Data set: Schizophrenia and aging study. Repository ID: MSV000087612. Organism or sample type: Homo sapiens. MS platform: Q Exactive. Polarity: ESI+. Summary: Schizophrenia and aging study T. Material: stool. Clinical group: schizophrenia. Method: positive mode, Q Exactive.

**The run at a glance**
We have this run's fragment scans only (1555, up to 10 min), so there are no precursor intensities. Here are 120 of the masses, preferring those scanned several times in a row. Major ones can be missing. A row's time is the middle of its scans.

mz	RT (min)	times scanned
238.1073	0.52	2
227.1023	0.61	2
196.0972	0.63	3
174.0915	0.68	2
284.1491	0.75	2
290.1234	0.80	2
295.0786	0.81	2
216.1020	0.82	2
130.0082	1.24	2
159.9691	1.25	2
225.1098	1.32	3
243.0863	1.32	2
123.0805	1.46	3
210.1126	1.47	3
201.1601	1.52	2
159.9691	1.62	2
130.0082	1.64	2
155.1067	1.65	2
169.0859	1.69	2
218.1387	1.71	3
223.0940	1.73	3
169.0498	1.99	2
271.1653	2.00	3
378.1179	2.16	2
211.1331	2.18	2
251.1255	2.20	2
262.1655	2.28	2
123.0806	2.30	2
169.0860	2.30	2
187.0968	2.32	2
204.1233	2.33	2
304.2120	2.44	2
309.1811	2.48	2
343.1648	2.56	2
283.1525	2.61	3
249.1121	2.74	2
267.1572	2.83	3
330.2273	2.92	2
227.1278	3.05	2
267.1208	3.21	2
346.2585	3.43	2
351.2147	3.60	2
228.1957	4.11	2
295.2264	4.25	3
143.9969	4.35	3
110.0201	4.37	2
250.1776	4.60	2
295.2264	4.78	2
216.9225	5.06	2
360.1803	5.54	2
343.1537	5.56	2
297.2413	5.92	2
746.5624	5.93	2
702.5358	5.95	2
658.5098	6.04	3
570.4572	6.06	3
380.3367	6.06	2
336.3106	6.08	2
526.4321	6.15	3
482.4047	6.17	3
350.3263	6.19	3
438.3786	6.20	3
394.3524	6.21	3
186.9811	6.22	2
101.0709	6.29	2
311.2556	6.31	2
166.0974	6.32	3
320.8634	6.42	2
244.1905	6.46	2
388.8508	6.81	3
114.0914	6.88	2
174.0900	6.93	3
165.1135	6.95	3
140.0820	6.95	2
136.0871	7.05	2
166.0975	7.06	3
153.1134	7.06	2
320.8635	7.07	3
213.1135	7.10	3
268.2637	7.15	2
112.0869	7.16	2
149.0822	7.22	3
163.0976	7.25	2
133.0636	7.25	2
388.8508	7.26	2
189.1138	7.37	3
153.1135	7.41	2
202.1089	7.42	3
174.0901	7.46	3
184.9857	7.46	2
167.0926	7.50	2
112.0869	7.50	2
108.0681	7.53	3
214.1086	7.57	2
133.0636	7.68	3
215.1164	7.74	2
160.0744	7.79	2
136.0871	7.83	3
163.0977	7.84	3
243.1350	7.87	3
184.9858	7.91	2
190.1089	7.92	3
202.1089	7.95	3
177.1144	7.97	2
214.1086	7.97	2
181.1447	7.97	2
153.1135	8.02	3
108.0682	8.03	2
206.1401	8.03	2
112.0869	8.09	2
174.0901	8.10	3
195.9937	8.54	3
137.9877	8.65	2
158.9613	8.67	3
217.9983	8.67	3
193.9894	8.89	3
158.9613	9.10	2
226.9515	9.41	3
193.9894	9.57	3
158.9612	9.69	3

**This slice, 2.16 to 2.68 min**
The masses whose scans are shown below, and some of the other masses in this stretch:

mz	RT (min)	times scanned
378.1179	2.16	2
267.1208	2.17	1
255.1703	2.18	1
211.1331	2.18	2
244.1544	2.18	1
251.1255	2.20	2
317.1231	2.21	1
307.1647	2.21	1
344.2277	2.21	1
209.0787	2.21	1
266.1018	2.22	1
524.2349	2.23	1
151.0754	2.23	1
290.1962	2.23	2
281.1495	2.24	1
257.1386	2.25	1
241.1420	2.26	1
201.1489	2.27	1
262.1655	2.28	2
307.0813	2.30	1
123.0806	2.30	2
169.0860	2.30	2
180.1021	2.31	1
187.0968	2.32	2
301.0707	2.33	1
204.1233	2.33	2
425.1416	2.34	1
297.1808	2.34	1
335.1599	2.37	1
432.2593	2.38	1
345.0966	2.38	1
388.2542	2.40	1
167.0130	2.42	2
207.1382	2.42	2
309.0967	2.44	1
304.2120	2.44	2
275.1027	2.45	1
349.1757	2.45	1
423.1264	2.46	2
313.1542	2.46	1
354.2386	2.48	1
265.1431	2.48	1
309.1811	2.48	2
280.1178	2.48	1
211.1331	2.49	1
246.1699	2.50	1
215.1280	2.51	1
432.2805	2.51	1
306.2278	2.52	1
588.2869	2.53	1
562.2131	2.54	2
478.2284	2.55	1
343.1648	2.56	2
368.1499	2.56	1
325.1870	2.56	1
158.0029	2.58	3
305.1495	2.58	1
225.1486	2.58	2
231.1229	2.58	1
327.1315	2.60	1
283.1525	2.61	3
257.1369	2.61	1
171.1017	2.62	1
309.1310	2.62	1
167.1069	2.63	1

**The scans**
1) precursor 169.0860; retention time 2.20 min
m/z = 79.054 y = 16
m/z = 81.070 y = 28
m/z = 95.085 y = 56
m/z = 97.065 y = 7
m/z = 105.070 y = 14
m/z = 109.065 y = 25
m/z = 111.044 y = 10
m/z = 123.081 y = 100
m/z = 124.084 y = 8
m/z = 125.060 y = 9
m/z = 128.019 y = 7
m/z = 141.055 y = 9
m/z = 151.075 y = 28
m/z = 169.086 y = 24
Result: The ion is C9H13O3+.
Peak assignments: 79.054 C6H7+ (loss of C3H6O3) | 81.070 C6H9+ (loss of C3H4O3) | 95.085 C7H11+ (loss of C2H2O3) | 97.065 C6H9O+ (loss of C3H4O2) | 105.070 C8H9+ (loss of CH2O2 + H2O) | 109.065 C7H9O+ (loss of C2H4O2) | 111.044 C6H7O2+ (loss of C3H6O) | 123.081 C8H11O+ (loss of CH2O2) | 125.060 C7H9O2+ (loss of C2H4O) | 141.055 C7H9O3+ (loss of C2H4) | 151.075 C9H11O2+ (loss of H2O) | 169.086 C9H13O3+ precursor

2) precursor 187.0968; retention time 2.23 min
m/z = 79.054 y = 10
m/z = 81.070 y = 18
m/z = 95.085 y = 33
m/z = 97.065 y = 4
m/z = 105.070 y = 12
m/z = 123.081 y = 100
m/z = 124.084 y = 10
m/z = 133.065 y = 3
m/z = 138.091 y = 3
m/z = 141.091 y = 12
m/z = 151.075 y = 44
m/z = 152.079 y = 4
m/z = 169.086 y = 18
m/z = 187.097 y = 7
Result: The ion is C9H15O4+.
Peak assignments: 79.054 C6H7+ (loss of C3H8O4) | 81.070 C6H9+ (loss of C3H6O4) | 95.085 C7H11+ (loss of C2H4O4) | 105.070 C8H9+ | 123.081 C8H11O+ (loss of CH2O2 + H2O) | 141.091 C8H13O2+ (loss of CH2O2) | 151.075 C9H11O2+ (loss of 2 H2O) | 169.086 C9H13O3+ (loss of H2O) | 187.097 C9H15O4+ precursor

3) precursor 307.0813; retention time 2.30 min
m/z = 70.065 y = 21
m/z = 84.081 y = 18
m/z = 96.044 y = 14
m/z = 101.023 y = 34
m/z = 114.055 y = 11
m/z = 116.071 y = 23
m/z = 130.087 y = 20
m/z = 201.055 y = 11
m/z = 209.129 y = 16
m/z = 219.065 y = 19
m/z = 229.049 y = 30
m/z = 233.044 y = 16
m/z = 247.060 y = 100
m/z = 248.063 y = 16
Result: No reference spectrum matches. Tentative formulas, best first: C12H17N2NaO4P+ 0.24. Precursor loses C2H4O2 to 247.060. Small ions: 130.087 C6H12NO2+, 116.071 C5H10NO2+, 114.055 C5H8NO2+, 101.023 C4H5O3+, 96.044 C5H6NO+, 84.081 C5H10N+, 70.065 C4H8N+. Possible markers: 84.081 (lysine or pipecolate immonium), 70.065 (proline immonium).

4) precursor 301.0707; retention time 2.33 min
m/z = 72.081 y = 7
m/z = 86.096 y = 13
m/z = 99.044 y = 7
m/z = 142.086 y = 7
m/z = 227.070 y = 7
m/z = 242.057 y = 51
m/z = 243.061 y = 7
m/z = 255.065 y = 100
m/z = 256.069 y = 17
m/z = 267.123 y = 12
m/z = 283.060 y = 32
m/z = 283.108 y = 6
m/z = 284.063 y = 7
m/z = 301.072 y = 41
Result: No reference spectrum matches. No formula scored well. Precursor loses H2O to 283.060, CH2O2 to 255.065. Small ions: 142.086 C7H12NO2+, 99.044 C5H7O2+, 86.096 C5H12N+, 72.081 C4H10N+.

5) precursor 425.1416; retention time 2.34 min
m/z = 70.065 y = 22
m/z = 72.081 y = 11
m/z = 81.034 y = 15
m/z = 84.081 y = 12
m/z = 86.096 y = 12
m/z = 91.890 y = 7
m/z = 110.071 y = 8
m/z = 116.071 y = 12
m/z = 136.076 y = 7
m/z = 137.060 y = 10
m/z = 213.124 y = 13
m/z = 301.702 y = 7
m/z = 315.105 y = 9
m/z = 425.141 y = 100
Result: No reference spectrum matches. Tentative formulas, best first: C16H21N6O8+ 0.23. Small ions: 136.076 C8H10NO+, 116.071 C5H10NO2+, 110.071 C5H8N3+, 86.096 C5H12N+, 84.081 C5H10N+, 81.034 C5H5O+, 72.081 C4H10N+, 70.065 C4H8N+. Possible markers: 136.076 (tyrosine immonium), 110.071 (histidine immonium), 86.096 (leucine or isoleucine immonium).

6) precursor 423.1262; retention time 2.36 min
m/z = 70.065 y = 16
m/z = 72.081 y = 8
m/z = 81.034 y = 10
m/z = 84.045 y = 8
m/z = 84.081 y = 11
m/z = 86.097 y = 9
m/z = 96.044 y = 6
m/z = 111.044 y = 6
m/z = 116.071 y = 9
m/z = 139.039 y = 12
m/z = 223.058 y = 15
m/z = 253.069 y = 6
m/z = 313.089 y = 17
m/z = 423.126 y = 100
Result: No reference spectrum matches. No formula scored well. Small ions: 139.039 C7H7O3+, 116.071 C5H10NO2+, 111.044 C6H7O2+, 86.097 C5H12N+, 84.081 C5H10N+, 84.045 C4H6NO+, 81.034 C5H5O+, 72.081 C4H10N+, 70.065 C4H8N+. Possible markers: 86.097 (leucine or isoleucine immonium), 84.081 (lysine or pipecolate immonium), 84.045 (glutamate or glutamine fragment).

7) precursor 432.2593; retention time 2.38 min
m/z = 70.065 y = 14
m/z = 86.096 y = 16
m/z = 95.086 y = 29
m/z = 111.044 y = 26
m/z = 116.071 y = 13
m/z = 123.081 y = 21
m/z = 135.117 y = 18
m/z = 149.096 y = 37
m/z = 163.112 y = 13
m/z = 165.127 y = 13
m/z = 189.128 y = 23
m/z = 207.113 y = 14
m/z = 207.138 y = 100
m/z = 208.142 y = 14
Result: Likely formula C21H34O8 ([M+NH4]+, ion C21H38NO8+).
Peak assignments: 95.086 C7H11+ | 111.044 C6H7O2+ | 123.081 C8H11O+ | 135.117 C10H15+ | 149.096 C10H13O+ | 163.112 C11H15O+ | 165.127 C11H17O+ | 189.128 C13H17O+ | 207.138 C13H19O2+

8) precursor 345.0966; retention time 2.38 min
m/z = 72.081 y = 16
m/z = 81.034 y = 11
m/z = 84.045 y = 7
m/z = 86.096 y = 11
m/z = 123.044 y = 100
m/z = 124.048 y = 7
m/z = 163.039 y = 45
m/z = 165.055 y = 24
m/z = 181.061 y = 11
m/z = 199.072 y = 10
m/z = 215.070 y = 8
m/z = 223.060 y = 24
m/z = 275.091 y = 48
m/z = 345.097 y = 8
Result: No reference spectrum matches. No formula scored well. Small ions: 123.044 C7H7O2+, 86.096 C5H12N+, 84.045 C4H6NO+, 81.034 C5H5O+, 72.081 C4H10N+.

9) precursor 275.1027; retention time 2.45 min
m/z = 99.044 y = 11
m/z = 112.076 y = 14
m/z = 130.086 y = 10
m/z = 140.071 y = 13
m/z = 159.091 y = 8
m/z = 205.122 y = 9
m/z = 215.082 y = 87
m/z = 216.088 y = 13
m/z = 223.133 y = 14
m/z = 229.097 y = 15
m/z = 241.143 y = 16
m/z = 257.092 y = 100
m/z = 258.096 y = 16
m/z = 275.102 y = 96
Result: Likely formula C14H14N2O4 ([M+H]+, ion C14H15N2O4+).
Peak assignments: 99.044 C5H7O2+ (loss of C9H8N2O2) | 112.076 C6H10NO+ (loss of C8H5NO3) | 140.071 C7H10NO2+ (loss of C7H5NO2) | 159.091 C10H11N2+ (loss of C4H4O4) | 215.082 C12H11N2O2+ (loss of C2H4O2) | 229.097 C13H13N2O2+ (loss of CH2O2) | 257.092 C14H13N2O3+ (loss of H2O) | 275.102 C14H15N2O4+ precursor

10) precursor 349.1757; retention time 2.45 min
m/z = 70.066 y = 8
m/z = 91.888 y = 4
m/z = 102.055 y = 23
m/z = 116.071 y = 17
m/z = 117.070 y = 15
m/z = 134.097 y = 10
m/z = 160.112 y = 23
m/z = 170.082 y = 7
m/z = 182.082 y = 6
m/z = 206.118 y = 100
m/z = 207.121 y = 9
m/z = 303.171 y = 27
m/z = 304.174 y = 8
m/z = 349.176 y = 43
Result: Formula C18H24N2O5, ion [M+H]+. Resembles Enalaprilat (CC(NC(CCc1ccccc1)C(=O)O)C(=O)N1CCCC1C(=O)O) but not peak for peak; possibly an isomer. The isomer CC(NC(CCc1ccccc1)C(=O)O)C(=O)C1CCCN1C(=O)O fits about as well.
Peak assignments: 102.055 C4H8NO2+ | 116.071 C5H10NO2+ | 117.070 C9H9+ | 134.097 C9H12N+ | 160.112 C11H14N+ (loss of C7H11NO5) | 206.118 C12H16NO2+ (loss of C6H9NO3) | 303.171 C17H23N2O3+ (loss of CH2O2) | 349.176 C18H25N2O5+ precursor

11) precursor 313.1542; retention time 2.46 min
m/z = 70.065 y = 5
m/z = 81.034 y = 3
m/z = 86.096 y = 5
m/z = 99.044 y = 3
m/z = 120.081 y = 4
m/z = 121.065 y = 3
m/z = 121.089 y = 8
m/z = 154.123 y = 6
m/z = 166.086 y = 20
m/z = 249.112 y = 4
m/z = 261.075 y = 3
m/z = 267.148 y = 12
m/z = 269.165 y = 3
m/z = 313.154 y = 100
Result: Likely formula C18H20N2O3 ([M+H]+, ion C18H21N2O3+).
Possible structures for C18H20N2O3 [M+H]+ (probability): Phe-Phe, NC(Cc1ccccc1)C(=O)NC(Cc1ccccc1)C(=O)O, p=21% | not listed, p=79%
Peak assignments: 70.065 C4H8N+ | 81.034 C5H5O+ | 86.096 C5H12N+ | 99.044 C5H7O2+ | 120.081 C8H10N+ (loss of C10H11NO3) | 121.065 C8H9O+ (loss of C10H12N2O2) | 121.089 C8H11N+• | 154.123 C9H16NO+ (loss of C9H5NO2) | 166.086 C9H12NO2+ (loss of C9H9NO) | 267.148 C17H19N2O+ (loss of CH2O2) | 269.165 C17H21N2O+ (loss of CO2) | 313.154 C18H21N2O3+ precursor

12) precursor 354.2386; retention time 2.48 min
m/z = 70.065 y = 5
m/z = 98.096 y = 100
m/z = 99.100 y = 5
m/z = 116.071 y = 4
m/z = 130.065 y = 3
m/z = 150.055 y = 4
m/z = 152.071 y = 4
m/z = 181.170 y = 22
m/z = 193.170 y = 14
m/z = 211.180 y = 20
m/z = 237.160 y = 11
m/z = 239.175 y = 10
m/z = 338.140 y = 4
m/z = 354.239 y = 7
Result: Likely formula C18H31N3O4 ([M+H]+, ion C18H32N3O4+).
Peak assignments: 70.065 C4H8N+ | 98.096 C6H12N+ | 116.071 C5H10NO2+ | 152.071 C8H10NO2+ | 181.170 C11H21N2+ (loss of C7H11NO4) | 193.170 C12H21N2+ (loss of C6H11NO4) | 211.180 C12H23N2O+ (loss of C6H9NO3) | 237.160 C13H21N2O2+ (loss of C5H11NO2) | 239.175 C13H23N2O2+ (loss of C5H9NO2) | 354.239 C18H32N3O4+ precursor

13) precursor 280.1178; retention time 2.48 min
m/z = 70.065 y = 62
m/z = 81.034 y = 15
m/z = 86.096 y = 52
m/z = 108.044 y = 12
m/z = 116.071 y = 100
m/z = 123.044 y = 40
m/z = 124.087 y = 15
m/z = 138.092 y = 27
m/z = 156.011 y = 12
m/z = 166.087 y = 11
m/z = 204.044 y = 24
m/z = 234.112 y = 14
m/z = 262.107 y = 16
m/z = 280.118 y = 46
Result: Likely formula C14H17NO5 ([M+H]+, ion C14H18NO5+).
Possible structures for C14H17NO5 [M+H]+ (probability): O=C(O)C1CCCN1C(=O)CCc1ccc(O)c(O)c1 (in silico), p=19% | not listed, p=81%
Peak assignments: 70.065 C4H8N+ | 81.034 C5H5O+ (loss of C9H13NO4) | 86.096 C5H12N+ (loss of C9H6O5) | 108.044 C6H6NO+ (loss of C8H12O4) | 116.071 C5H10NO2+ (loss of C9H8O3) | 123.044 C7H7O2+ (loss of C7H11NO3) | 138.092 C8H12NO+ (loss of C6H6O4) | 166.087 C9H12NO2+ (loss of C5H6O3) | 234.112 C13H16NO3+ (loss of CH2O2) | 262.107 C14H16NO4+ (loss of H2O) | 280.118 C14H18NO5+ precursor

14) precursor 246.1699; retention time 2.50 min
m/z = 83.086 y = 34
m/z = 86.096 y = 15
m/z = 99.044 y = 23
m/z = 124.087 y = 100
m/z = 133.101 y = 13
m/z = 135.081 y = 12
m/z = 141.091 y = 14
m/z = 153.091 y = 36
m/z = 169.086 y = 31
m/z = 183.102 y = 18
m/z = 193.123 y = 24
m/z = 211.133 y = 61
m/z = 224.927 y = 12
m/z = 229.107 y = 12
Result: Likely formula C12H20O4 ([M+NH4]+, ion C12H24NO4+).
Possible structures for C12H20O4 [M+NH4]+ (probability): CC(=O)CCC(=O)CCCCCCC(=O)O (in silico), p=6% | 3-(5,6-dihydroxyheptyl)-4-methyl-2H-furan-5-one, CC1=C(CCCCC(O)C(C)O)COC1=O, p=4% | not listed, p=90%
Peak assignments: 83.086 C6H11+ (loss of C6H13NO4) | 99.044 C5H7O2+ (loss of C7H17NO2) | 133.101 C10H13+ | 135.081 C9H11O+ | 141.091 C8H13O2+ (loss of C4H11NO2) | 153.091 C9H13O2+ | 169.086 C9H13O3+ | 183.102 C10H15O3+ | 193.123 C12H17O2+ (loss of 2 H2O + NH3) | 211.133 C12H19O3+ (loss of H2O + NH3)

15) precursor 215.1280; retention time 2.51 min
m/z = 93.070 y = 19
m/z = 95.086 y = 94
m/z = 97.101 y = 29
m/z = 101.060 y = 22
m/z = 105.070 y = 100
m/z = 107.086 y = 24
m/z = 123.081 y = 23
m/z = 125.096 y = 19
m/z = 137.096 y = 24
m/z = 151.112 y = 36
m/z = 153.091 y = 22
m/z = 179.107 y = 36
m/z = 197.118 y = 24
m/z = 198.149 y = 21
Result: The ion is C11H19O4+. Possibly formed in the source.
Peak assignments: 93.070 C7H9+ (loss of C4H10O4) | 95.086 C7H11+ (loss of C4H8O4) | 97.101 C7H13+ (loss of C4H6O4) | 101.060 C5H9O2+ (loss of C6H10O2) | 105.070 C8H9+ | 107.086 C8H11+ (loss of C3H8O4) | 123.081 C8H11O+ (loss of C3H8O3) | 125.096 C8H13O+ (loss of C3H6O3) | 137.096 C9H13O+ (loss of C2H6O3) | 151.112 C10H15O+ (loss of CH2O2 + H2O) | 153.091 C9H13O2+ (loss of C2H6O2) | 179.107 C11H15O2+ (loss of 2 H2O) | 197.118 C11H17O3+ (loss of H2O)

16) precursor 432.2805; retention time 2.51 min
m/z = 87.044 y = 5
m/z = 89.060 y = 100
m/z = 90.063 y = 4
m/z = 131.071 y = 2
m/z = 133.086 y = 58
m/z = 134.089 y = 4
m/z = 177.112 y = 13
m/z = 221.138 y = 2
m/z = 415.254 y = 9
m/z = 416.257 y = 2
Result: Likely Nonaethylene glycol, OCCOCCOCCOCCOCCOCCOCCOCCOCCO (C18H38O10, [M+NH4]+).
Possible structures for C18H38O10 [M+NH4]+ (probability): Nonaethylene glycol, OCCOCCOCCOCCOCCOCCOCCOCCOCCO, p=88% | not listed, p=12%
Peak assignments: 87.044 C4H7O2+ | 89.060 C4H9O2+ (piece *CCOCCO) | 133.086 C6H13O3+ (piece *CCOCCOCCO) | 177.112 C8H17O4+ (piece *CCOCCOCCOCCO) | 415.254 C18H39O10+ (loss of NH3)

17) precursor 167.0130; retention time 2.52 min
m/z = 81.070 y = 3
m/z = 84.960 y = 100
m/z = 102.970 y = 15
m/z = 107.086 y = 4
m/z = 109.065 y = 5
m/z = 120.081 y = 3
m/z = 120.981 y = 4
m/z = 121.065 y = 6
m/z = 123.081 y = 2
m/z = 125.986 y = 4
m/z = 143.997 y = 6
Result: Likely calcium adduct ion: CaC5H7N2O2+.

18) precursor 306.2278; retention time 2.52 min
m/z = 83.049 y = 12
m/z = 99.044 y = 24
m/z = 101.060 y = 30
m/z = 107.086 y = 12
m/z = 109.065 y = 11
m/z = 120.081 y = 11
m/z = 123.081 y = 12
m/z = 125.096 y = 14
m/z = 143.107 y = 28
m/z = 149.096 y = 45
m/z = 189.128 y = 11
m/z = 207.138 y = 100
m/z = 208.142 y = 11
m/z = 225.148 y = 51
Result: Likely formula C15H28O5 ([M+NH4]+, ion C15H32NO5+).
Peak assignments: 83.049 C5H7O+ | 99.044 C5H7O2+ | 101.060 C5H9O2+ | 107.086 C8H11+ | 109.065 C7H9O+ | 123.081 C8H11O+ | 125.096 C8H13O+ | 143.107 C8H15O2+ (loss of C7H17NO3) | 149.096 C10H13O+ | 189.128 C13H17O+ | 207.138 C13H19O2+ | 225.148 C13H21O3+

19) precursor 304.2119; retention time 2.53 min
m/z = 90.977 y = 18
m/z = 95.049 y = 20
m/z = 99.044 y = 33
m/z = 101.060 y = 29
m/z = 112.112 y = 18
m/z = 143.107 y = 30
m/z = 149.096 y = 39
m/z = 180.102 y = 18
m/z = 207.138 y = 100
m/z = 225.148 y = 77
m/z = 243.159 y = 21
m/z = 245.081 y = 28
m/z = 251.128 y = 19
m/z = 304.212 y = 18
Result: Ion formula probably C15H30NO5+.
Peak assignments: 95.049 C6H7O+ | 99.044 C5H7O2+ | 101.060 C5H9O2+ | 143.107 C8H15O2+ (loss of C7H15NO3) | 149.096 C10H13O+ | 207.138 C13H19O2+ | 225.148 C13H21O3+ | 243.159 C13H23O4+ (loss of C2H7NO) | 304.212 C15H30NO5+ precursor

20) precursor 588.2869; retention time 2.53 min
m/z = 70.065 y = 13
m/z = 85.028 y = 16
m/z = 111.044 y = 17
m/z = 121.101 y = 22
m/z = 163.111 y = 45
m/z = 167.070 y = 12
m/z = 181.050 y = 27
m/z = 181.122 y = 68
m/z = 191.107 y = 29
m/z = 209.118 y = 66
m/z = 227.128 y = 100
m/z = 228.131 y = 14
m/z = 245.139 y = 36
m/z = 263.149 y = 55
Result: The ion is C24H46NO15+.
Peak assignments: 85.028 C4H5O2+ | 111.044 C6H7O2+ | 121.101 C9H13+ | 163.111 C11H15O+ | 167.070 C9H11O3+ | 181.050 C9H9O4+ | 181.122 C11H17O2+ | 191.107 C12H15O2+ | 209.118 C12H17O3+ | 227.128 C12H19O4+ | 245.139 C12H21O5+ | 263.149 C12H23O6+

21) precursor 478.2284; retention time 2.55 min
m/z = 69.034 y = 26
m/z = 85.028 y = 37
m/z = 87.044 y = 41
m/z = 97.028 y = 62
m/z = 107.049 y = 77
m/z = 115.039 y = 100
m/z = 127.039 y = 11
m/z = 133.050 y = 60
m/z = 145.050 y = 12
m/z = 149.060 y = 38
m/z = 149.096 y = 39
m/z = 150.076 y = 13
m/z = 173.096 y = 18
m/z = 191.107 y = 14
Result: C21H32O11, [M+NH4]+, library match (level 2). SMILES CC(CCc1ccc(O)cc1)OC1OC(COC2OCC(O)(CO)C2O)C(O)C(O)C1O No standard was run, so an isomer is possible.
Peak assignments: 69.034 C4H5O+ | 85.028 C4H5O2+ | 87.044 C4H7O2+ | 97.028 C5H5O2+ | 107.049 C7H7O+ | 115.039 C5H7O3+ | 127.039 C6H7O3+ | 133.050 C5H9O4+ | 145.050 C6H9O4+ | 149.060 C9H9O2+ | 149.096 C10H13O+ | 150.076 C5H12NO4+ | 173.096 C12H13O+ | 191.107 C12H15O2+

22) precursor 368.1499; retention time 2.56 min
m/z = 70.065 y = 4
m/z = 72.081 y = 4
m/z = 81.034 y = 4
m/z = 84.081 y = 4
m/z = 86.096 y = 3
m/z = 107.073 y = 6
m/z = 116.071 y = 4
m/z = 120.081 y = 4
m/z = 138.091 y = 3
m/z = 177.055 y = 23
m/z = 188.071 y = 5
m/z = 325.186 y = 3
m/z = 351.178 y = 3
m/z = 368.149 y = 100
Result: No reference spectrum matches. No formula scored well. Small ions: 138.091 C8H12NO+, 120.081 C8H10N+, 116.071 C5H10NO2+, 86.096 C5H12N+, 84.081 C5H10N+, 81.034 C5H5O+, 72.081 C4H10N+, 70.065 C4H8N+. Possible markers: 120.081 (phenylalanine immonium), 84.081 (lysine or pipecolate immonium), 70.065 (proline immonium).

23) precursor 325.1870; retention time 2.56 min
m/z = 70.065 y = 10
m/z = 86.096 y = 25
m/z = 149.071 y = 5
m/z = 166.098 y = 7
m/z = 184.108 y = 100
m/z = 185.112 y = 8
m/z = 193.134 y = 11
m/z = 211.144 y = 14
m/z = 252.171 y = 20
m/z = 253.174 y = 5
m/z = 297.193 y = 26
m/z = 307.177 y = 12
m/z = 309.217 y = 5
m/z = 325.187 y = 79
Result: Likely formula C15H24N4O4 ([M+H]+, ion C15H25N4O4+).
Peak assignments: 70.065 C4H8N+ | 86.096 C5H12N+ | 149.071 C8H9N2O+ (loss of C7H16N2O3) | 166.098 C8H12N3O+ (loss of C7H13NO3) | 184.108 C8H14N3O2+ (loss of C7H11NO2) | 193.134 C11H17N2O+ (loss of C4H8N2O3) | 211.144 C11H19N2O2+ (loss of C4H6N2O2) | 252.171 C13H22N3O2+ (loss of C2H3NO2) | 297.193 C14H25N4O3+ (loss of CO) | 307.177 C15H23N4O3+ (loss of H2O) | 325.187 C15H25N4O4+ precursor

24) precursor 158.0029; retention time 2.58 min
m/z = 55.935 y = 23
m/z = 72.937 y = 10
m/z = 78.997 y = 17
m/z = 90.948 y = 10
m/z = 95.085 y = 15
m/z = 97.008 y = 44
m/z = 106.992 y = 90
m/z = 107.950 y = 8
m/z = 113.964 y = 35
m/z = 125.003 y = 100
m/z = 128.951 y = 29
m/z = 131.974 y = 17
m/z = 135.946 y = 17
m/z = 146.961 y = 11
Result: Likely iron adduct ion: FeC5H10O2+. This scan alone may not settle the call.

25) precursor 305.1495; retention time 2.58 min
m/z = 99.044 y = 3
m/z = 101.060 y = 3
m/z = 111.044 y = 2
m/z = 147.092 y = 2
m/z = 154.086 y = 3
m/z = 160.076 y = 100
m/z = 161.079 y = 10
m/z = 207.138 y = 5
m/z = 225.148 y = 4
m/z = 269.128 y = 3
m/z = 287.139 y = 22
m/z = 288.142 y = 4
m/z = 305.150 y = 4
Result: Likely formula C16H20N2O4 ([M+H]+, ion C16H21N2O4+).
Possible structures for C16H20N2O4 [M+H]+ (probability): O=C(O)CCCCC(=O)NCCc1c[nH]c2ccc(O)cc12 (in silico), p=20% | not listed, p=80%
Peak assignments: 160.076 C10H10NO+ (loss of C6H11NO3) | 207.138 C13H19O2+ (loss of C3H2N2O2) | 287.139 C16H19N2O3+ (loss of H2O) | 305.150 C16H21N2O4+ precursor

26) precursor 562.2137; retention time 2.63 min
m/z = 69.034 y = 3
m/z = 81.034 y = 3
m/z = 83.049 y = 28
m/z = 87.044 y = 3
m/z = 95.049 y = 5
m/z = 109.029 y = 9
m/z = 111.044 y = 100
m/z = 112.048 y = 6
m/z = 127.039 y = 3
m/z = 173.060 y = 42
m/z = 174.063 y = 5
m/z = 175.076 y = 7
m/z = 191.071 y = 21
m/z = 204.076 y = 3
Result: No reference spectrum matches. No formula scored well. Small ions: 111.044 C6H7O2+, 109.029 C6H5O2+, 95.049 C6H7O+, 83.049 C5H7O+.

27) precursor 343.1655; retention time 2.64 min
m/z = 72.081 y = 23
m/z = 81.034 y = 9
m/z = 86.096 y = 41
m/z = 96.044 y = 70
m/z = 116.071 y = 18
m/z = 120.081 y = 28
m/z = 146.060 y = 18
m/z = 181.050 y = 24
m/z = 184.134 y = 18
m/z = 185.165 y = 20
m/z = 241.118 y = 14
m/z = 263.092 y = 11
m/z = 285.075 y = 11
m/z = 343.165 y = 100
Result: Likely formula C19H22N2O4 ([M+H]+, ion C19H23N2O4+). Likely class: Carboxylic acids and derivatives. This scan alone may not settle the call.
Peak assignments: 72.081 C4H10N+ | 81.034 C5H5O+ | 86.096 C5H12N+ | 96.044 C5H6NO+ | 116.071 C5H10NO2+ | 120.081 C8H10N+ | 146.060 C9H8NO+ (loss of C10H15NO3) | 181.050 C9H9O4+ (loss of C10H14N2) | 184.134 C10H18NO2+ (loss of C9H5NO2) | 241.118 C11H17N2O4+ (loss of C8H6) | 343.165 C19H23N2O4+ precursor

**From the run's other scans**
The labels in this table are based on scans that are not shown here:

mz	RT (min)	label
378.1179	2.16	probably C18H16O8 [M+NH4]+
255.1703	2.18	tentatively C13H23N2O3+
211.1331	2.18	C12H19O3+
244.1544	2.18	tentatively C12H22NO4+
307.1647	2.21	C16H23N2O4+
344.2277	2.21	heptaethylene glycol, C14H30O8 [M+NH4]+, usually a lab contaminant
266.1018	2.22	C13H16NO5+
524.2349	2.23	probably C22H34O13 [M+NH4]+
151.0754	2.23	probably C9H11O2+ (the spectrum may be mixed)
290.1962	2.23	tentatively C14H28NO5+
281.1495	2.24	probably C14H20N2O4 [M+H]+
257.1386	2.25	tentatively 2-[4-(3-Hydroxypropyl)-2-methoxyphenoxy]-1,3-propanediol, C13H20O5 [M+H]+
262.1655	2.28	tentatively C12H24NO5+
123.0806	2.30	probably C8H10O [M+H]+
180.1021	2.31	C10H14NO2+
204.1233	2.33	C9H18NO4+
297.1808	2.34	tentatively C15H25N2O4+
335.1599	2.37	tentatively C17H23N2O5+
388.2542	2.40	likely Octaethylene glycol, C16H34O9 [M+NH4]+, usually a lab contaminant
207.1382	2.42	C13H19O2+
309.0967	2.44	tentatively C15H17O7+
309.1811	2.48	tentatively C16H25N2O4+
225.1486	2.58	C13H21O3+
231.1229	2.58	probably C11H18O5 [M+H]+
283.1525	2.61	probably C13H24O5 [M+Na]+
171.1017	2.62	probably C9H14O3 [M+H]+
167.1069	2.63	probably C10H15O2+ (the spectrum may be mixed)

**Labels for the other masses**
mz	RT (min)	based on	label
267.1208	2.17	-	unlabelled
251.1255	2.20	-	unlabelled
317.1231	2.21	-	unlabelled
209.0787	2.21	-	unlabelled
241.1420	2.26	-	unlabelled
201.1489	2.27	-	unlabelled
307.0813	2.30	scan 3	unlabelled
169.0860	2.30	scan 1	C9H13O3+
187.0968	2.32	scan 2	C9H15O4+
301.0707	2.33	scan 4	unlabelled
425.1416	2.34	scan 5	unlabelled
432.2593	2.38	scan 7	probably C21H34O8 [M+NH4]+
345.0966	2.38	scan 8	unlabelled
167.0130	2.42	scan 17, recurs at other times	probably a calcium adduct ion (perhaps background, or a peak's tail)
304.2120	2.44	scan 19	tentatively C15H30NO5+
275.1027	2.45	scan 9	probably C14H14N2O4 [M+H]+
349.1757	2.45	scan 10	tentatively Enalaprilat or an isomer, C18H24N2O5 [M+H]+
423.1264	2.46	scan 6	unlabelled
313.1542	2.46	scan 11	probably C18H20N2O3 [M+H]+
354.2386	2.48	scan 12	probably C18H31N3O4 [M+H]+
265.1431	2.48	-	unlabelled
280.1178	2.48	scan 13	probably C14H17NO5 [M+H]+
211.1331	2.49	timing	probably [M+H-H2O]+ of the molecule that gives 246.1699 (C12H20O4)
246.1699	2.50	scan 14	probably C12H20O4 [M+NH4]+
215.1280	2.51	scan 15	C11H19O4+
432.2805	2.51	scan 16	likely Nonaethylene glycol, C18H38O10 [M+NH4]+, usually a lab contaminant
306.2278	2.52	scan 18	probably C15H28O5 [M+NH4]+
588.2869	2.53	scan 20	C24H46NO15+
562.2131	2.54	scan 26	unlabelled
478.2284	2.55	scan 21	putatively CC(CCc1ccc(O)cc1)OC1OC(COC2OCC(O)(CO)C2O)C(O)C(O)C1O or an isomer, C21H32O11 [M+NH4]+
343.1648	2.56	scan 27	probably C19H22N2O4 [M+H]+
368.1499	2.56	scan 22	unlabelled
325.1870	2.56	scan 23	probably C15H24N4O4 [M+H]+
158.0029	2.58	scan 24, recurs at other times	probably an iron adduct ion (perhaps background, or a peak's tail)
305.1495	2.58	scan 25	probably C16H20N2O4 [M+H]+
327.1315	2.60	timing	probably [M+Na]+ of the molecule that gives 305.1495 (C16H20N2O4)
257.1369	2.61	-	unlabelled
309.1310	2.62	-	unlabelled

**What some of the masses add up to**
- At 2.50 min, 2 masses probably come from one molecule, C12H20O4: 246.1699 [M+NH4]+ and 211.1331 [M+H-H2O]+.
- At 2.58 min, 2 masses probably come from one molecule, C16H20N2O4: 305.1495 [M+H]+ and 327.1315 [M+Na]+.